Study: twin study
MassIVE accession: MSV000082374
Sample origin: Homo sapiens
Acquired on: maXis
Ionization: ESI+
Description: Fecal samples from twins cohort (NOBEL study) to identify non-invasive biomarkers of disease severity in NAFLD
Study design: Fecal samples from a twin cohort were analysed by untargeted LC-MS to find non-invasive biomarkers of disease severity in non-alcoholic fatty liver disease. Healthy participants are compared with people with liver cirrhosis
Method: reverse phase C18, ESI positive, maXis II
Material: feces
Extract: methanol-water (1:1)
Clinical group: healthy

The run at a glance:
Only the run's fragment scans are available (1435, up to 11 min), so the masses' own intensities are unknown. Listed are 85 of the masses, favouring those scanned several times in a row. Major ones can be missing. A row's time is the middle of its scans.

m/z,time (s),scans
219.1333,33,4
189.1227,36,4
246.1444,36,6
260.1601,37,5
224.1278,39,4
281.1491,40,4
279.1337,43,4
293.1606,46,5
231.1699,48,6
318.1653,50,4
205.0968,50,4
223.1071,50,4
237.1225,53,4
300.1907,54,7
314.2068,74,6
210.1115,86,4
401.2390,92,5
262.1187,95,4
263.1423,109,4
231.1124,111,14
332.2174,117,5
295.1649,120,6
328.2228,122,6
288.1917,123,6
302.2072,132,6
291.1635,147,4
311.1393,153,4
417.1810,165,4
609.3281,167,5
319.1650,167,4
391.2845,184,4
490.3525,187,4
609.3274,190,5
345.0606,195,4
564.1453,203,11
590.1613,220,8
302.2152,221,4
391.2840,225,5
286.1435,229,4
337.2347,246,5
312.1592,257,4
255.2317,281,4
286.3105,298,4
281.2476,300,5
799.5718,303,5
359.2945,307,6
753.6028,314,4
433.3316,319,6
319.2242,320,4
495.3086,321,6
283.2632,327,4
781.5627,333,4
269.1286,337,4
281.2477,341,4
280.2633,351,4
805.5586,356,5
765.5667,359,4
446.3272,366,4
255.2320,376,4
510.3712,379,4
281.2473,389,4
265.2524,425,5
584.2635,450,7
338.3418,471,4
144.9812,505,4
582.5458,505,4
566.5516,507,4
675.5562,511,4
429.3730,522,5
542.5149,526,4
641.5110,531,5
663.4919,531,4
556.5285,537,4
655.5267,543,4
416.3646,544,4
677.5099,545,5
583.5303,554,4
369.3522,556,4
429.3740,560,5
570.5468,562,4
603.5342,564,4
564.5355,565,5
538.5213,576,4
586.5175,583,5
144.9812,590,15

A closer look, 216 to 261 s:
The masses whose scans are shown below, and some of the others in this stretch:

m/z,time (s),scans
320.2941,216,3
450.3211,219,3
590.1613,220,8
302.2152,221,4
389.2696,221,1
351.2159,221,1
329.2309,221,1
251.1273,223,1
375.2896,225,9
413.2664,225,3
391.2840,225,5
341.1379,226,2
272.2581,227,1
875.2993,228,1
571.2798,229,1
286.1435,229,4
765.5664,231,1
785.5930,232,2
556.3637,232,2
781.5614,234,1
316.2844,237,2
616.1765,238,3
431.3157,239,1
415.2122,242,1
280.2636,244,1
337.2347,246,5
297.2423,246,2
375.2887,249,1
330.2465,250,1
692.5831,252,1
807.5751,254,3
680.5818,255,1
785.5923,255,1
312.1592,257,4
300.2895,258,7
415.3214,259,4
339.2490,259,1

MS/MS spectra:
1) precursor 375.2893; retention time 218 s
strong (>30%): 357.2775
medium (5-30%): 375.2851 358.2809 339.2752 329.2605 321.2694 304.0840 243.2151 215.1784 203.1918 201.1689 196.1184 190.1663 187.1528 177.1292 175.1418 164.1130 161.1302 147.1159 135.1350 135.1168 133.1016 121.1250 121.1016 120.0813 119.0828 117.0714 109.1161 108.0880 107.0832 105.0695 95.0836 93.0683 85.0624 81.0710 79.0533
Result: Ion formula C24H39O3+; adduct and structure open. Class: Steroids and steroid derivatives.
Assigned peaks:
- 79.0533 C6H7+
- 105.0695 C8H9+
- 121.1016 C9H13+
- 133.1016 C10H13+
- 135.1168 C10H15+
- 147.1159 C11H15+
- 215.1784 C16H23+
- 357.2775 C24H37O2+ (loss of H2O)
- 375.2851 C24H39O3+ precursor

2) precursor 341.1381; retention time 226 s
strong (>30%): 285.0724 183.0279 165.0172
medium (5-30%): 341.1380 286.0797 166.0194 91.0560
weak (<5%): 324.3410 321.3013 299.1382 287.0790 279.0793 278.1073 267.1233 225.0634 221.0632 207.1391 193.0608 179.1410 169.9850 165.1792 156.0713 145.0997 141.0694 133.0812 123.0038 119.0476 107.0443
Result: Ion C20H21O5+, likely [M+H]+ of C20H20O5; structure open. A better scan would help confirm this.
Possible structures for C20H20O5 [M+H]+ (probability):
- 29% CC(C)=CCc1c(O)cc2c(c1O)C(=O)CC(c1cccc(O)c1)O2
- 12% 8-Prenylnaringenin, CC(C)=CCc1c(O)cc(O)c2c1OC(c1ccc(O)cc1)CC2=O
- 9% CC(C)=CCc1c(O)c(O)cc2c1OC(c1ccc(O)cc1)CC2=O
- 7% CC(C)=CCc1c(O)cc2c(c1O)C(=O)CC(c1ccccc1O)O2
- 5% 6-Prenylnaringenin, CC(C)=CCc1c(O)cc2c(c1O)C(=O)CC(c1ccc(O)cc1)O2
- 38% something else
Assigned peaks:
- 165.0172 C8H5O4+
- 183.0279 C8H7O5+
- 341.1380 C20H21O5+ precursor

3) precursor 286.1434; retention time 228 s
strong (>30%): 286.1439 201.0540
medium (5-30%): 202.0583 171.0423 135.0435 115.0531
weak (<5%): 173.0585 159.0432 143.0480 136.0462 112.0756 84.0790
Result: Piperine, C17H19NO3, [M+H]+, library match (level 2). SMILES O=C(C=CC=Cc1ccc2c(c1)OCO2)N1CCCCC1.
Assigned peaks:
- 112.0756 C6H10NO+ (*C(=O)N1CCCCC1)
- 115.0531 C9H7+
- 135.0435 C8H7O2+
- 143.0480 C10H7O+
- 159.0432 C10H7O2+
- 173.0585 C11H9O2+ (*C=CC=Cc1ccc2c(c1)OCO2)
- 201.0540 C12H9O3+ (*C(=O)C=CC=Cc1ccc2c(c1)OCO2)
- 286.1439 C17H20NO3+ precursor

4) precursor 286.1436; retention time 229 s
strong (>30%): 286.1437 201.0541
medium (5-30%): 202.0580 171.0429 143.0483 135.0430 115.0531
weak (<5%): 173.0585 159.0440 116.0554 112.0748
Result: Piperine, C17H19NO3, [M+H]+, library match (level 2). SMILES O=C(C=CC=Cc1ccc2c(c1)OCO2)N1CCCCC1.
Assigned peaks:
- 112.0748 C6H10NO+ (*C(=O)N1CCCCC1)
- 115.0531 C9H7+
- 135.0430 C8H7O2+
- 143.0483 C10H7O+
- 159.0440 C10H7O2+
- 171.0429 C11H7O2+
- 173.0585 C11H9O2+ (*C=CC=Cc1ccc2c(c1)OCO2)
- 201.0541 C12H9O3+ (*C(=O)C=CC=Cc1ccc2c(c1)OCO2)
- 286.1437 C17H20NO3+ precursor

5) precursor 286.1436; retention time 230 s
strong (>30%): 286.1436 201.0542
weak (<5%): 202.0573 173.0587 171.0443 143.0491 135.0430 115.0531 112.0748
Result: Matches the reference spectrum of Piperine. Formula C17H19NO3, ion [M+H]+, structure O=C(C=CC=Cc1ccc2c(c1)OCO2)N1CCCCC1.
Assigned peaks:
- 115.0531 C9H7+
- 135.0430 C8H7O2+
- 143.0491 C10H7O+
- 171.0443 C11H7O2+
- 173.0587 C11H9O2+ (*C=CC=Cc1ccc2c(c1)OCO2)
- 201.0542 C12H9O3+ (*C(=O)C=CC=Cc1ccc2c(c1)OCO2)
- 286.1436 C17H20NO3+ precursor

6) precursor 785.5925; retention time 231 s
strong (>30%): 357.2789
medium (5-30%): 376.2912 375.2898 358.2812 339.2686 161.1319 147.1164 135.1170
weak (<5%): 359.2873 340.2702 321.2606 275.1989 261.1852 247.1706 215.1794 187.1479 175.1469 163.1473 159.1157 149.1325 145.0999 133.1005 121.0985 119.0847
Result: Ion formula C48H81O8+; adduct and structure open.
Assigned peaks:
- 133.1005 C10H13+
- 135.1170 C10H15+
- 147.1164 C11H15+
- 149.1325 C11H17+
- 161.1319 C12H17+
- 339.2686 C24H35O+
- 357.2789 C24H37O2+

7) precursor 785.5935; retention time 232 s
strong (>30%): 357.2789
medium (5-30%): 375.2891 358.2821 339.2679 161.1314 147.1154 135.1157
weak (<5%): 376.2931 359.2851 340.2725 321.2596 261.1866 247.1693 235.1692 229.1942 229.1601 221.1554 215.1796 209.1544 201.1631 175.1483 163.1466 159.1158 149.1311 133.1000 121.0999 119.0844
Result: Ion formula C48H81O8+; adduct and structure open.
Assigned peaks:
- 133.1000 C10H13+
- 135.1157 C10H15+
- 147.1154 C11H15+
- 161.1314 C12H17+
- 175.1483 C13H19+
- 339.2679 C24H35O+
- 357.2789 C24H37O2+
- 375.2891 C24H39O3+

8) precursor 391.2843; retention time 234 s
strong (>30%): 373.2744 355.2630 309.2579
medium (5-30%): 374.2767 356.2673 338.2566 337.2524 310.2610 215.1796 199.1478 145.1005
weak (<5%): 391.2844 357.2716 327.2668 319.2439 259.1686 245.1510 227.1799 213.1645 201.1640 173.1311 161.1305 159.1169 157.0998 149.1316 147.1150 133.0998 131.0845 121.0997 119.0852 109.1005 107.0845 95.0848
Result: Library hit: 12-Ketolithocholic acid; C24H38O4; [M+H]+; CC(CCC(=O)O)C1CCC2C3CCC4CC(O)CCC4(C)C3CC(=O)C12C.
Assigned peaks:
- 145.1005 C11H13+
- 149.1316 C11H17+
- 199.1478 C15H19+
- 201.1640 C15H21+
- 215.1796 C16H23+
- 259.1686 C17H23O2+
- 309.2579 C23H33+
- 327.2668 C23H35O+ (loss of CH2O2 + H2O)
- 337.2524 C24H33O+ (loss of 3 H2O)
- 355.2630 C24H35O2+ (loss of 2 H2O)
- 391.2844 C24H39O4+ precursor

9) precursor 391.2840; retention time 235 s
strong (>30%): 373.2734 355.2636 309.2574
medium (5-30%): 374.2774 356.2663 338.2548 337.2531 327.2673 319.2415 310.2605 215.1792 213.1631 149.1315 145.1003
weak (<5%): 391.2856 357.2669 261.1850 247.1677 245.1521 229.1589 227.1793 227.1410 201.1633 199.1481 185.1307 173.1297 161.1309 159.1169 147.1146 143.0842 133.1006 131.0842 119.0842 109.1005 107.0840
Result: Level 2: 12-Ketolithocholic acid | C24H38O4 | [M+H]+ | CC(CCC(=O)O)C1CCC2C3CCC4CC(O)CCC4(C)C3CC(=O)C12C.
Assigned peaks:
- 145.1003 C11H13+
- 149.1315 C11H17+
- 199.1481 C15H19+
- 201.1633 C15H21+
- 213.1631 C16H21+
- 215.1792 C16H23+
- 227.1793 C17H23+
- 229.1589 C16H21O+
- 245.1521 C16H21O2+
- 247.1677 C16H23O2+
- 261.1850 C17H25O2+
- 309.2574 C23H33+
- 319.2415 C24H31+
- 327.2673 C23H35O+ (loss of CH2O2 + H2O)
- 373.2734 C24H37O3+ (loss of H2O)
- 391.2856 C24H39O4+ precursor

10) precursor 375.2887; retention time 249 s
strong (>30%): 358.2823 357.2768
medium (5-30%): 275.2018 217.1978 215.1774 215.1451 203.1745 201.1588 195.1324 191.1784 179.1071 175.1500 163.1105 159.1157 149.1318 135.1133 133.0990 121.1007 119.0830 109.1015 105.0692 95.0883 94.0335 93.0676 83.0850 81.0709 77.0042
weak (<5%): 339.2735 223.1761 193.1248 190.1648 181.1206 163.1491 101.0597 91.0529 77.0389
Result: Ion formula C24H39O3+; adduct and structure open.
Assigned peaks:
- 77.0389 C6H5+
- 83.0850 C6H11+
- 91.0529 C7H7+
- 101.0597 C5H9O2+
- 105.0692 C8H9+
- 109.1015 C8H13+
- 121.1007 C9H13+
- 149.1318 C11H17+
- 159.1157 C12H15+
- 163.1105 C11H15O+
- 191.1784 C14H23+
- 357.2768 C24H37O2+ (loss of H2O)

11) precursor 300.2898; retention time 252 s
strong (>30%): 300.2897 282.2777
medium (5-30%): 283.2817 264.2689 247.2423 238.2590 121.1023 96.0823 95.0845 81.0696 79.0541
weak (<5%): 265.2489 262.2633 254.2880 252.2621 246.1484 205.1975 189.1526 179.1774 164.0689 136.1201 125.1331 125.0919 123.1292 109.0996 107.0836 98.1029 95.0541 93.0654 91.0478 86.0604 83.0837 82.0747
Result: Ion formula C18H38NO2+; adduct and structure open.
Assigned peaks:
- 79.0541 C6H7+
- 81.0696 C6H9+
- 95.0845 C7H11+
- 282.2777 C18H36NO+ (loss of H2O)
- 300.2897 C18H38NO2+ precursor

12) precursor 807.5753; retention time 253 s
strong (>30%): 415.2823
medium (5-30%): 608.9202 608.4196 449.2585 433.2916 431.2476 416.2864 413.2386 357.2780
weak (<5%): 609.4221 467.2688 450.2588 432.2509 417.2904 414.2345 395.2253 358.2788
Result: Ion formula C48H80NaO8+; adduct and structure open.
Assigned peaks:
- 357.2780 C24H37O2+
- 415.2823 C26H39O4+

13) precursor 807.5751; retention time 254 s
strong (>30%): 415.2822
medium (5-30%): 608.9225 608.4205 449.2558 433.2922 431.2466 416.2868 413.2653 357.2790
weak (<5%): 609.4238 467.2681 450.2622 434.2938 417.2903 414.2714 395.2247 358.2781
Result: Ion formula C48H80NaO8+; adduct and structure open. Class: Steroids and steroid derivatives.
Assigned peaks:
- 357.2790 C24H37O2+

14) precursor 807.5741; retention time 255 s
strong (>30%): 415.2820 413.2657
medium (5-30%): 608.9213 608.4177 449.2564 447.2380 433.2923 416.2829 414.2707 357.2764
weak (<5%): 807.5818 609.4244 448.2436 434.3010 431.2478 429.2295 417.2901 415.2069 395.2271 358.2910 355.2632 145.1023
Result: Ion formula C48H80NaO8+; adduct and structure open.
Assigned peaks:
- 447.2380 C25H35O7+

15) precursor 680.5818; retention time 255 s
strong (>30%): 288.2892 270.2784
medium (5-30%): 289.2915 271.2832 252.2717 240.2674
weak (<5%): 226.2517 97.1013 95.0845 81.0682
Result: Tentative formulas, best first: C41H78NO6+, score 0.80. The first would be C41H74O6 as [M+NH4]+. Under C41H78NO6+: assigned product ions: 288.2892 C17H38NO2+, 270.2784 C17H36NO+, 240.2674 C16H34N+, 97.1013 C7H13+.

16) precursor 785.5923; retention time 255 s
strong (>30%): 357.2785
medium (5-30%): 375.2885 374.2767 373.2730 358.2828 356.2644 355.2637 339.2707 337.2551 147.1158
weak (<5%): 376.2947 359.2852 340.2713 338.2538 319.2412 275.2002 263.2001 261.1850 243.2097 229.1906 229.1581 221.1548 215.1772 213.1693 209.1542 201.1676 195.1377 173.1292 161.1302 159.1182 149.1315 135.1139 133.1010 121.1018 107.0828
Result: Ion formula C48H81O8+; adduct and structure open. Class: Steroids and steroid derivatives.
Assigned peaks:
- 147.1158 C11H15+
- 357.2785 C24H37O2+
- 373.2730 C24H37O3+
- 375.2885 C24H39O3+

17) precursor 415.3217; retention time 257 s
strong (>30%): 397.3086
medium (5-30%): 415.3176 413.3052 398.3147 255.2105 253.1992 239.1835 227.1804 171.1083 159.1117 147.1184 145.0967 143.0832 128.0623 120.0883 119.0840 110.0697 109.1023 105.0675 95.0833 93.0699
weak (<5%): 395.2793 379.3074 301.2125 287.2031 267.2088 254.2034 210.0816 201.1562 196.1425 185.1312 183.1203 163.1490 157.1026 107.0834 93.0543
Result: Ion formula C27H43O3+; adduct and structure open.
Assigned peaks:
- 93.0543 C3H9O3+
- 93.0699 C7H9+
- 185.1312 C14H17+
- 255.2105 C19H27+
- 267.2088 C20H27+
- 397.3086 C27H41O2+ (loss of H2O)
- 415.3176 C27H43O3+ precursor

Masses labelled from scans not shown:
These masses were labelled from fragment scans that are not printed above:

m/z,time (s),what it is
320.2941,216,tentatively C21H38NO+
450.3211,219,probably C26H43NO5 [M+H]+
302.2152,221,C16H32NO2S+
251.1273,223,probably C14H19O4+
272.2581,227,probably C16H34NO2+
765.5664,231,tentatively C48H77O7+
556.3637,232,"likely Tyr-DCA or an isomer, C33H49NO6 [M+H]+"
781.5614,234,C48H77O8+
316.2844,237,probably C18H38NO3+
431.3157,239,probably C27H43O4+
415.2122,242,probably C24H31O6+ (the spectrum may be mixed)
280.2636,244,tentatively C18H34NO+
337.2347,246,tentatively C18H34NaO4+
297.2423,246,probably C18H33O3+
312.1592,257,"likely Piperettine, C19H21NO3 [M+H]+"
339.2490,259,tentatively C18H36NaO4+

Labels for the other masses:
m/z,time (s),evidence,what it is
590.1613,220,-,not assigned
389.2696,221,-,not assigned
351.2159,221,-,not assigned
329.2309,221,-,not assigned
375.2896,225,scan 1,C24H39O3+
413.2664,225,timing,probably [M+Na]+ of the molecule that gives 391.2840 (putatively 12-Ketolithocholic acid)
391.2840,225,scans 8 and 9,"putatively 12-Ketolithocholic acid, C24H38O4 [M+H]+"
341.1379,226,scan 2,probably C20H20O5 [M+H]+
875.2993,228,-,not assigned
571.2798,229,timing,probably [2M+H]+ of the molecule that gives 286.1435 (putatively Piperine)
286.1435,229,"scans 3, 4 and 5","putatively Piperine, C17H19NO3 [M+H]+"
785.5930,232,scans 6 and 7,C48H81O8+
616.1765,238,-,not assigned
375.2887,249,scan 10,C24H39O3+
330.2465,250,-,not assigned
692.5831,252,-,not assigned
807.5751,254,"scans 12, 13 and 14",C48H80NaO8+
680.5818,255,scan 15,not assigned
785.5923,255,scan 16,C48H81O8+
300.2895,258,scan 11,C18H38NO2+
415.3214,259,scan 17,C27H43O3+

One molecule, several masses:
- At 225 s, 2 masses probably come from one molecule, putatively 12-Ketolithocholic acid (C24H38O4): 391.2840 [M+H]+ and 413.2664 [M+Na]+.
- At 229 s, 2 masses probably come from one molecule, putatively Piperine (C17H19NO3): 286.1435 [M+H]+ and 571.2798 [2M+H]+.